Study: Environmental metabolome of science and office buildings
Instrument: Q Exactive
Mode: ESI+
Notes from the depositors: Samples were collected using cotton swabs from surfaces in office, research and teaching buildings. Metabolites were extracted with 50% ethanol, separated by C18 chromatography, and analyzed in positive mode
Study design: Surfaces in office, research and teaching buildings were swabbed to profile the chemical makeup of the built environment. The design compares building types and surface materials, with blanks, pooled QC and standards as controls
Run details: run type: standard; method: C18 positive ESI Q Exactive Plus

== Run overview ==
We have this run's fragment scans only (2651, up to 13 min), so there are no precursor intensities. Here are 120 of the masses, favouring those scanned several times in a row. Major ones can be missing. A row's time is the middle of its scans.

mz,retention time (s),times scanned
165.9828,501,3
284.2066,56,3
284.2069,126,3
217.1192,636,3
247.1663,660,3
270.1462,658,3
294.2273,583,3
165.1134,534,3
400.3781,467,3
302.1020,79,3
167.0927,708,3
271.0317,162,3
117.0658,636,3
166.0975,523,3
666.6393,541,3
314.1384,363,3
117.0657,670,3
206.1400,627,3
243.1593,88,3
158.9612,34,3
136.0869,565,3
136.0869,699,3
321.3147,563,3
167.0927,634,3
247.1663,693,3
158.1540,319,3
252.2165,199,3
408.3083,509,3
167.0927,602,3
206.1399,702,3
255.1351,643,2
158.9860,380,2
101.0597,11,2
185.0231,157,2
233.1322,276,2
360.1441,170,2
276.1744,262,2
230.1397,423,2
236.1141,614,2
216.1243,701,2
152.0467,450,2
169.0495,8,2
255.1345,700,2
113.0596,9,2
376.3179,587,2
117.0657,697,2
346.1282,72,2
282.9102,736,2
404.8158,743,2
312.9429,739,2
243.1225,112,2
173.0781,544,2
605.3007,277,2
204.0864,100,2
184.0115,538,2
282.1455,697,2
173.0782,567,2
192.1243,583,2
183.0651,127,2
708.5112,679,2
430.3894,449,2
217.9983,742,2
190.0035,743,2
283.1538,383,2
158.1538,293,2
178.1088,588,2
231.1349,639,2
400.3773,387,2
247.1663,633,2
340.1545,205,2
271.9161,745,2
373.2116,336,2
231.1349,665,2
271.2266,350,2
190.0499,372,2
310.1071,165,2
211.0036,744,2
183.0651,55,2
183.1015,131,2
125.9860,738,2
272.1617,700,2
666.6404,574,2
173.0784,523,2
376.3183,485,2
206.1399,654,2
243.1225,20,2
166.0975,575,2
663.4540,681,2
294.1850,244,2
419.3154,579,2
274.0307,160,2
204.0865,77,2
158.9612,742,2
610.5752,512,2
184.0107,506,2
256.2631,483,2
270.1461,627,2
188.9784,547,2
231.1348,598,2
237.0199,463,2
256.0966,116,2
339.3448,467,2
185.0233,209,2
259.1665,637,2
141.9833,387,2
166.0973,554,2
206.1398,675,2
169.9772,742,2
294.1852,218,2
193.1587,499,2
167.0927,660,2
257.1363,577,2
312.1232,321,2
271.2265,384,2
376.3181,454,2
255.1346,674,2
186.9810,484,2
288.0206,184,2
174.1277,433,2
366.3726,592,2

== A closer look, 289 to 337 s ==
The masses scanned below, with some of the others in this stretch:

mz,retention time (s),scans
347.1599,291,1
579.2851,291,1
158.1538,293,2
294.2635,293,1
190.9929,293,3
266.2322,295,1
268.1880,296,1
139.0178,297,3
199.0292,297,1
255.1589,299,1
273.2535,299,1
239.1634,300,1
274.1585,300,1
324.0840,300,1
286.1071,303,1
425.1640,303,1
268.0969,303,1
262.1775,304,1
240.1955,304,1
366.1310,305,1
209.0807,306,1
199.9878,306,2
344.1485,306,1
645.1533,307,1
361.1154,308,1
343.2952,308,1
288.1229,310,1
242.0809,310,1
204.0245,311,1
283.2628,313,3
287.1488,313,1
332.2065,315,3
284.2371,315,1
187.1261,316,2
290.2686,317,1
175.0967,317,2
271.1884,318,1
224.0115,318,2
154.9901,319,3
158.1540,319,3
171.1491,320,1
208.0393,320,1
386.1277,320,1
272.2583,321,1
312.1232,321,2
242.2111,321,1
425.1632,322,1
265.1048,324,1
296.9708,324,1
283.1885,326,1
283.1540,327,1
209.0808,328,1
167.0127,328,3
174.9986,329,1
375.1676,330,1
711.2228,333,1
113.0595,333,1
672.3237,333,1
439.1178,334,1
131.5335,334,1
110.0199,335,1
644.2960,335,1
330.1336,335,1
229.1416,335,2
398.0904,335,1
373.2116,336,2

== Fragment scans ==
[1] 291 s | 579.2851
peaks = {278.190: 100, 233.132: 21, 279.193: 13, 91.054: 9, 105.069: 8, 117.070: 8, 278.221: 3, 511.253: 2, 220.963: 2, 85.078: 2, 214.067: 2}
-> By mass alone: 117.070 C9H9+, 105.069 C8H9+, 91.054 C7H7+.

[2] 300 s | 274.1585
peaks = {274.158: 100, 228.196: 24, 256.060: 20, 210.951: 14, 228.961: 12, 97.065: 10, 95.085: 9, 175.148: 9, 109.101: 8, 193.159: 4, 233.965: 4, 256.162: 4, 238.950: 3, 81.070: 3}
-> By mass alone: 109.101 C8H13+, 97.065 C6H9O+, 95.085 C7H11+, 81.070 C6H9+.

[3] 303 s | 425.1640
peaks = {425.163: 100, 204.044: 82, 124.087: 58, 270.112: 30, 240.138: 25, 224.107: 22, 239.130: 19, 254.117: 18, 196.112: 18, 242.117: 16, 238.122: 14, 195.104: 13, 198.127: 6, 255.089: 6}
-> Ranked ion formulas (unconfirmed): C22H25N4O3S+ 0.75. The first would be C22H24N4O3S as [M+H]+. If C22H25N4O3S+: assigned ions: 270.112 C16H16NO3+, 254.117 C16H16NO2+, 242.117 C15H16NO2+, 198.127 C14H16N+, 124.087 C6H10N3+.

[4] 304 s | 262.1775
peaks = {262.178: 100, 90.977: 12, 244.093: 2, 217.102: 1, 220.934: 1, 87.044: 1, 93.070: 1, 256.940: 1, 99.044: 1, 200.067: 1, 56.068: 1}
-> The ion is C14H25NNaO2+. Another ion of the same compound would help confirm this.

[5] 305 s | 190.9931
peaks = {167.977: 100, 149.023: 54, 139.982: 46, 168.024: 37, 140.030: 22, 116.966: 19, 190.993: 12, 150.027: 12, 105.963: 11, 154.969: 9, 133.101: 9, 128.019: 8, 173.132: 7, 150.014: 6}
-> Likely inorganic or metal-containing ion. (p = 0.80)

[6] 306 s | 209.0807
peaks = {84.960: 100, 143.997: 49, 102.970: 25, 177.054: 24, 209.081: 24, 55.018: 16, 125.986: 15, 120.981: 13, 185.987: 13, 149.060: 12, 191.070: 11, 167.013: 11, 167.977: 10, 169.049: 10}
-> Neutral losses: H2O to 191.070, CH4O to 177.054, C2H4O2 to 149.060. By mass alone: 169.049 C8H9O4+, 55.018 C3H3O+.

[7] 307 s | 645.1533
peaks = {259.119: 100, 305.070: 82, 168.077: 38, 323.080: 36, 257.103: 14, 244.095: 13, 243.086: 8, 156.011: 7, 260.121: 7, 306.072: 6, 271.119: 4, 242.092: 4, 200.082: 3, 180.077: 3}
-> Ion formula probably C26H29N8O8S2+. (p = 0.86).
Annotated peaks:
  156.011 C6H6NO2S+
  168.077 C7H10N3O2+

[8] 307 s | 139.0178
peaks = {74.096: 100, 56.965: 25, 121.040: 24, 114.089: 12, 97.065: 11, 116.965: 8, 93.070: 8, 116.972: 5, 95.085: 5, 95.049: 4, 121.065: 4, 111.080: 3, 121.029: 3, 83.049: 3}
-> No annotation.

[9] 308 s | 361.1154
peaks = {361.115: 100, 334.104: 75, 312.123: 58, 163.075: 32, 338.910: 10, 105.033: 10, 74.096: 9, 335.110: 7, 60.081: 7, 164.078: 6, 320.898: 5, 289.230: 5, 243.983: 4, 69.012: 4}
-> Neutral losses: HCN to 334.104. By mass alone: 74.096 C4H12N+, 60.081 C3H10N+.

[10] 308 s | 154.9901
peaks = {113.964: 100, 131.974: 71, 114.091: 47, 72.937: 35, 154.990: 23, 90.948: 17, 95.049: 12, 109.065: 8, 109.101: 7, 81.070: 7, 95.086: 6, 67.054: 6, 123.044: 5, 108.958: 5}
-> Likely iron adduct ion: FeC4H7N2O+. (p = 0.93)

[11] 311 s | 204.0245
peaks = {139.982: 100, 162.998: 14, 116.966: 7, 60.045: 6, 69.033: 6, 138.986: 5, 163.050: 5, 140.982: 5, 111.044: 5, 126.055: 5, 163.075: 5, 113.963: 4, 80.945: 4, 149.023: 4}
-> No annotation.

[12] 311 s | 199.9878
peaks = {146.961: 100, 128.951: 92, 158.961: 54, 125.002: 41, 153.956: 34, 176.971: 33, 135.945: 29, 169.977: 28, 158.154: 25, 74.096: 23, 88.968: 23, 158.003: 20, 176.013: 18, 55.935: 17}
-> Likely iron adduct ion: FeC5H8N2O3+. (p = 0.95)

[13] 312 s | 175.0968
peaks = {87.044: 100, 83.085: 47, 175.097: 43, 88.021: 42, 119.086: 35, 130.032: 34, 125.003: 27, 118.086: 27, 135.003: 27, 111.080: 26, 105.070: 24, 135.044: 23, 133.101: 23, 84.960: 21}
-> C8H15O4+; most likely C8H14O4 as [M+H]+. No structure assigned.

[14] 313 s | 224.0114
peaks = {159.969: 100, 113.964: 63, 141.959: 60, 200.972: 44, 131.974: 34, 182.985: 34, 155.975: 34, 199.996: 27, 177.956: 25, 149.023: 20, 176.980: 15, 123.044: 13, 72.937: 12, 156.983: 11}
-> Likely iron adduct ion: FeC7H10N3O2+. (p = 0.86)

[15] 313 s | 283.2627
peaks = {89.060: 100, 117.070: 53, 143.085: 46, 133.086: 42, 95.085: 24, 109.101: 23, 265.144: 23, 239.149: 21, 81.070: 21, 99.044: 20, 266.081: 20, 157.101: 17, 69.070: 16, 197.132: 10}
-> Ion formula probably C18H35O2+.

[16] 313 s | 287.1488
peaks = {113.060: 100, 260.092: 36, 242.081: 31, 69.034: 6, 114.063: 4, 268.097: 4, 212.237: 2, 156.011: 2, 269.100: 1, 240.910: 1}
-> [M+H]+ of C14H22O6; best candidate, uncertain: C=C(C)C(=O)OCCOCCOCCOC(=O)C(=C)C. A better scan would help confirm this. (p = 0.62).
Annotated peaks:
  69.034 C4H5O+
  113.060 C6H9O2+
Possible structures for C14H22O6 [M+H]+ (probability):
  C=C(C)C(=O)OCCOCCOCCOC(=O)C(=C)C (0.62)
  none of these (0.38)

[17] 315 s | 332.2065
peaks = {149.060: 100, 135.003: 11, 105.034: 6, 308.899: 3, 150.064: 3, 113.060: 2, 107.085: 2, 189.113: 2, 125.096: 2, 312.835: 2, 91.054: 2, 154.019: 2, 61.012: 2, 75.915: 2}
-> Ranked ion formulas (unconfirmed): C16H30NO6+ 0.63. If C16H30NO6+: assigned ions: 149.060 C9H9O2+, 105.034 C7H5O+.

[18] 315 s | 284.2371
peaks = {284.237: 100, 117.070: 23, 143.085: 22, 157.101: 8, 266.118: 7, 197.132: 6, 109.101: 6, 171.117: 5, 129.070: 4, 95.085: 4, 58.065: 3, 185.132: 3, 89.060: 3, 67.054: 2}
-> C20H30N+; most likely C20H29N as [M+H]+. No structure assigned. (p = 0.89).
Annotated peaks:
  58.065 C3H8N+
  67.054 C5H7+
  95.085 C7H11+
  109.101 C8H13+
  117.070 C9H9+
  129.070 C10H9+
  143.085 C11H11+
  157.101 C12H13+
  171.117 C13H15+
  185.132 C14H17+
  197.132 C15H17+
  284.237 precursor
Possible structures for C20H29N [M+H]+ (probability):
  CN(C)CCC=C1c2ccccc2CCC2CCCCC12 (0.28)
  none of these (0.72)

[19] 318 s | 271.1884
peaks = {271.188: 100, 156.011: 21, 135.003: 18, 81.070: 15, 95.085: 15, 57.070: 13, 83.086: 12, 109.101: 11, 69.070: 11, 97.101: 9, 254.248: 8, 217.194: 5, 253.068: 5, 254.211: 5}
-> By mass alone: 97.101 C7H13+, 95.085 C7H11+, 81.070 C6H9+, 69.070 C5H9+, 57.070 C4H9+.

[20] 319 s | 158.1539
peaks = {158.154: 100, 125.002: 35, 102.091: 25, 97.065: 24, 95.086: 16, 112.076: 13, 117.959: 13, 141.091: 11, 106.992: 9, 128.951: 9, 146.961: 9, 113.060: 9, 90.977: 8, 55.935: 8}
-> Ion formula probably C9H20NO+.

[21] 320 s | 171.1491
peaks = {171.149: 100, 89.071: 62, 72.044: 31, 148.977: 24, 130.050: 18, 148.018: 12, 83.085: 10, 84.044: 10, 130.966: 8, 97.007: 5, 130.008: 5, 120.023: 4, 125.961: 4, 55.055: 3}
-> The ion is C9H19N2O+. A better scan would help confirm this. (p = 0.94).
Annotated peaks:
  55.055 C4H7+
  72.044 C3H6NO+
  83.085 C6H11+
  84.044 C4H6NO+
  89.071 C3H9N2O+
  171.149 precursor
Possible structures for C9H18N2O [M+H]+ (probability):
  3-Cyclohexyl-1,1-dimethylurea, CN(C)C(=O)NC1CCCCC1 (0.31)
  none of these (0.69)

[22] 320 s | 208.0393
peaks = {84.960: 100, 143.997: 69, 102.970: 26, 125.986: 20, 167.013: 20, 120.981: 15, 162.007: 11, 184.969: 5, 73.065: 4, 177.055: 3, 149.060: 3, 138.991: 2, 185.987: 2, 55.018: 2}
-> Likely calcium adduct ion: CaC7H10N3O2+. (p = 0.63)

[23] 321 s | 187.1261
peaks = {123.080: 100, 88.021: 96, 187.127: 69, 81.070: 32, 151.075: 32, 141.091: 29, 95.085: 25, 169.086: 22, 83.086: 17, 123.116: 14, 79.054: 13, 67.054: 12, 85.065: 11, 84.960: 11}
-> Ion formula probably C9H19N2S+.

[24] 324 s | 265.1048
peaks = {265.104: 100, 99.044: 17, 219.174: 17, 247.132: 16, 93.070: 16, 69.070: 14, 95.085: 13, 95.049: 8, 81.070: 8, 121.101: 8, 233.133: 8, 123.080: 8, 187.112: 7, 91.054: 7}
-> Ion formula probably C12H18NaO5+. Possibly formed in the source. (p = 0.53).
Annotated peaks:
  69.070 C5H9+
  81.070 C6H9+
  91.054 C7H7+
  93.070 C7H9+
  95.049 C6H7O+
  95.085 C7H11+
  99.044 C5H7O2+
  121.101 C9H13+
  123.080 C8H11O+
  265.104 precursor

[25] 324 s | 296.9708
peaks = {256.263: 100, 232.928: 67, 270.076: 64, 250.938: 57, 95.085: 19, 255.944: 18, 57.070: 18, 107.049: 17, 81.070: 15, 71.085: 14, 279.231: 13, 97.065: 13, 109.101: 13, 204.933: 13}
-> Likely inorganic or metal-containing ion. A better scan would help confirm this. (p = 0.78)

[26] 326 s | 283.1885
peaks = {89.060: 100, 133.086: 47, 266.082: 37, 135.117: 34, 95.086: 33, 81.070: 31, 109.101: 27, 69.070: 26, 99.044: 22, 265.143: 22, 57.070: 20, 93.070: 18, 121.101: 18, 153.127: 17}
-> By mass alone: 153.127 C10H17O+, 135.117 C10H15+, 133.086 C6H13O3+, 109.101 C8H13+, 99.044 C5H7O2+, 95.086 C7H11+, 93.070 C7H9+, 89.060 C4H9O2+, 81.070 C6H9+, 69.070 C5H9+, 57.070 C4H9+. Possible markers: 133.086 (polyethylene glycol unit), 89.060 (polyethylene glycol unit).

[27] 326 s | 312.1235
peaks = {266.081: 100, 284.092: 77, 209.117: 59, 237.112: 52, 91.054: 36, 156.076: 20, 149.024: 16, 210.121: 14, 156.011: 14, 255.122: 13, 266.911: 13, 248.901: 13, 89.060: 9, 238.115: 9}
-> C18H18NO4+; most likely C18H17NO4 as [M+H]+. No structure assigned. (p = 0.87).
Annotated peaks:
  91.054 C7H7+
  149.024 C8H5O3+
  266.081 C16H12NO3+
  284.092 C16H14NO4+

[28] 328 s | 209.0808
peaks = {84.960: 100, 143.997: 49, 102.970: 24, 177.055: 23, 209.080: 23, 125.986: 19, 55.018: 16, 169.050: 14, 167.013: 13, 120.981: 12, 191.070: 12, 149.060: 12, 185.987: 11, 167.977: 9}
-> Neutral losses: H2O to 191.070, CH4O to 177.055, C2H4O2 to 149.060. By mass alone: 169.050 C8H9O4+, 55.018 C3H3O+.

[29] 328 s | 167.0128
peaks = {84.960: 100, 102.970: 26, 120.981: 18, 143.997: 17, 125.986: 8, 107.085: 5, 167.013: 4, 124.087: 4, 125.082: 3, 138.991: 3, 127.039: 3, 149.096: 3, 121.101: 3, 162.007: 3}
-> Likely inorganic or metal-containing ion. (p = 0.80)

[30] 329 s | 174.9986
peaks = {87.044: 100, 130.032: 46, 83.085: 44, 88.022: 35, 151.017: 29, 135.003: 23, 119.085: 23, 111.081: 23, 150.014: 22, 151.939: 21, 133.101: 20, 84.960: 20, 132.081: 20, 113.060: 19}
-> Not annotated.

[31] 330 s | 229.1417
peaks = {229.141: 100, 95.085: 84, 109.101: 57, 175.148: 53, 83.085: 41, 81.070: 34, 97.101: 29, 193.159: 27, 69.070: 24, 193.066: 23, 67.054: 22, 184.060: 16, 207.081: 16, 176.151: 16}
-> By mass alone: 109.101 C8H13+, 97.101 C7H13+, 95.085 C7H11+, 83.085 C6H11+, 81.070 C6H9+, 69.070 C5H9+, 67.054 C5H7+.

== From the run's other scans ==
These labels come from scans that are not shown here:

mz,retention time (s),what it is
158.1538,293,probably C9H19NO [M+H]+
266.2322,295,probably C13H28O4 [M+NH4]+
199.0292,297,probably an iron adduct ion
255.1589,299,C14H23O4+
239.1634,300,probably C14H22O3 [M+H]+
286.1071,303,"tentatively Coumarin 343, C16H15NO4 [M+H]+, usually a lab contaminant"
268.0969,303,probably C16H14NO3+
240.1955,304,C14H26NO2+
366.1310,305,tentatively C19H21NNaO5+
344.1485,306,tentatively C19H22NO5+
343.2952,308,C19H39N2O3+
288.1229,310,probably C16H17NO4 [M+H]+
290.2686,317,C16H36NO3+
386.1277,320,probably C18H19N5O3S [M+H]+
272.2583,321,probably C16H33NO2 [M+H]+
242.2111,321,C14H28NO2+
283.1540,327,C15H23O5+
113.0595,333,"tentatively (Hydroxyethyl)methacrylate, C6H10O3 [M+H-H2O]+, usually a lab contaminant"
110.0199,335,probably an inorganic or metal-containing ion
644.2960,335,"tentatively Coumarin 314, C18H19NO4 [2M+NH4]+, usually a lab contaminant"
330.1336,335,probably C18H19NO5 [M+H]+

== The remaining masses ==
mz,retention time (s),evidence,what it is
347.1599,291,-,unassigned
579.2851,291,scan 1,unassigned
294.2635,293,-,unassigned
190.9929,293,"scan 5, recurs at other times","probably an inorganic or metal-containing ion (perhaps background, or a peak's tail)"
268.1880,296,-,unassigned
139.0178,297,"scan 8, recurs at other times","unassigned (perhaps background, or a peak's tail)"
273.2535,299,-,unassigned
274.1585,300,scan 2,unassigned
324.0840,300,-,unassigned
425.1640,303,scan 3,unassigned
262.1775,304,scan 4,probably C14H25NNaO2+
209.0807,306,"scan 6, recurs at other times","unassigned (perhaps background, or a peak's tail)"
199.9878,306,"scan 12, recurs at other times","probably an iron adduct ion (perhaps background, or a peak's tail)"
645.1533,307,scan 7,tentatively C26H29N8O8S2+
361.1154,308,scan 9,unassigned
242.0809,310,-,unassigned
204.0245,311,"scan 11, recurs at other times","unassigned (perhaps background, or a peak's tail)"
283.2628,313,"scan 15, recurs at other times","tentatively C18H35O2+ (perhaps background, or a peak's tail)"
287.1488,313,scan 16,"tentatively C=C(C)C(=O)OCCOCCOCCOC(=O)C(=C)C, C14H22O6 [M+H]+, usually a lab contaminant"
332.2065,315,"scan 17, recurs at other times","unassigned (perhaps background, or a peak's tail)"
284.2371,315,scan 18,probably C20H29N [M+H]+
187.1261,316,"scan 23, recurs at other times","tentatively C9H19N2S+ (perhaps background, or a peak's tail)"
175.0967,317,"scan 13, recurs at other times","probably C8H14O4 [M+H]+ (perhaps background, or a peak's tail)"
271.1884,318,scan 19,unassigned
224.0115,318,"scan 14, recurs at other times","probably an iron adduct ion (perhaps background, or a peak's tail)"
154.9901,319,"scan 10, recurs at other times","probably an iron adduct ion (perhaps background, or a peak's tail)"
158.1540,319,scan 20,tentatively C9H20NO+
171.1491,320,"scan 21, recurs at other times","probably C9H19N2O+ (perhaps background, or a peak's tail)"
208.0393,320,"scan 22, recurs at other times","probably a calcium adduct ion (perhaps background, or a peak's tail)"
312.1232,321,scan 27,probably C18H17NO4 [M+H]+
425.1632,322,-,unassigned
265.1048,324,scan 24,tentatively C12H18NaO5+
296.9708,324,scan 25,probably an inorganic or metal-containing ion
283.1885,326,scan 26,unassigned
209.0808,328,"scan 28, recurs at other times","unassigned (perhaps background, or a peak's tail)"
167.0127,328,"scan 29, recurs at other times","probably an inorganic or metal-containing ion (perhaps background, or a peak's tail)"
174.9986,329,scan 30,unassigned
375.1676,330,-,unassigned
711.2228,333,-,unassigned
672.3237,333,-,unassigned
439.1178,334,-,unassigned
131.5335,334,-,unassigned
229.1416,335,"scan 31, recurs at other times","unassigned (perhaps background, or a peak's tail)"
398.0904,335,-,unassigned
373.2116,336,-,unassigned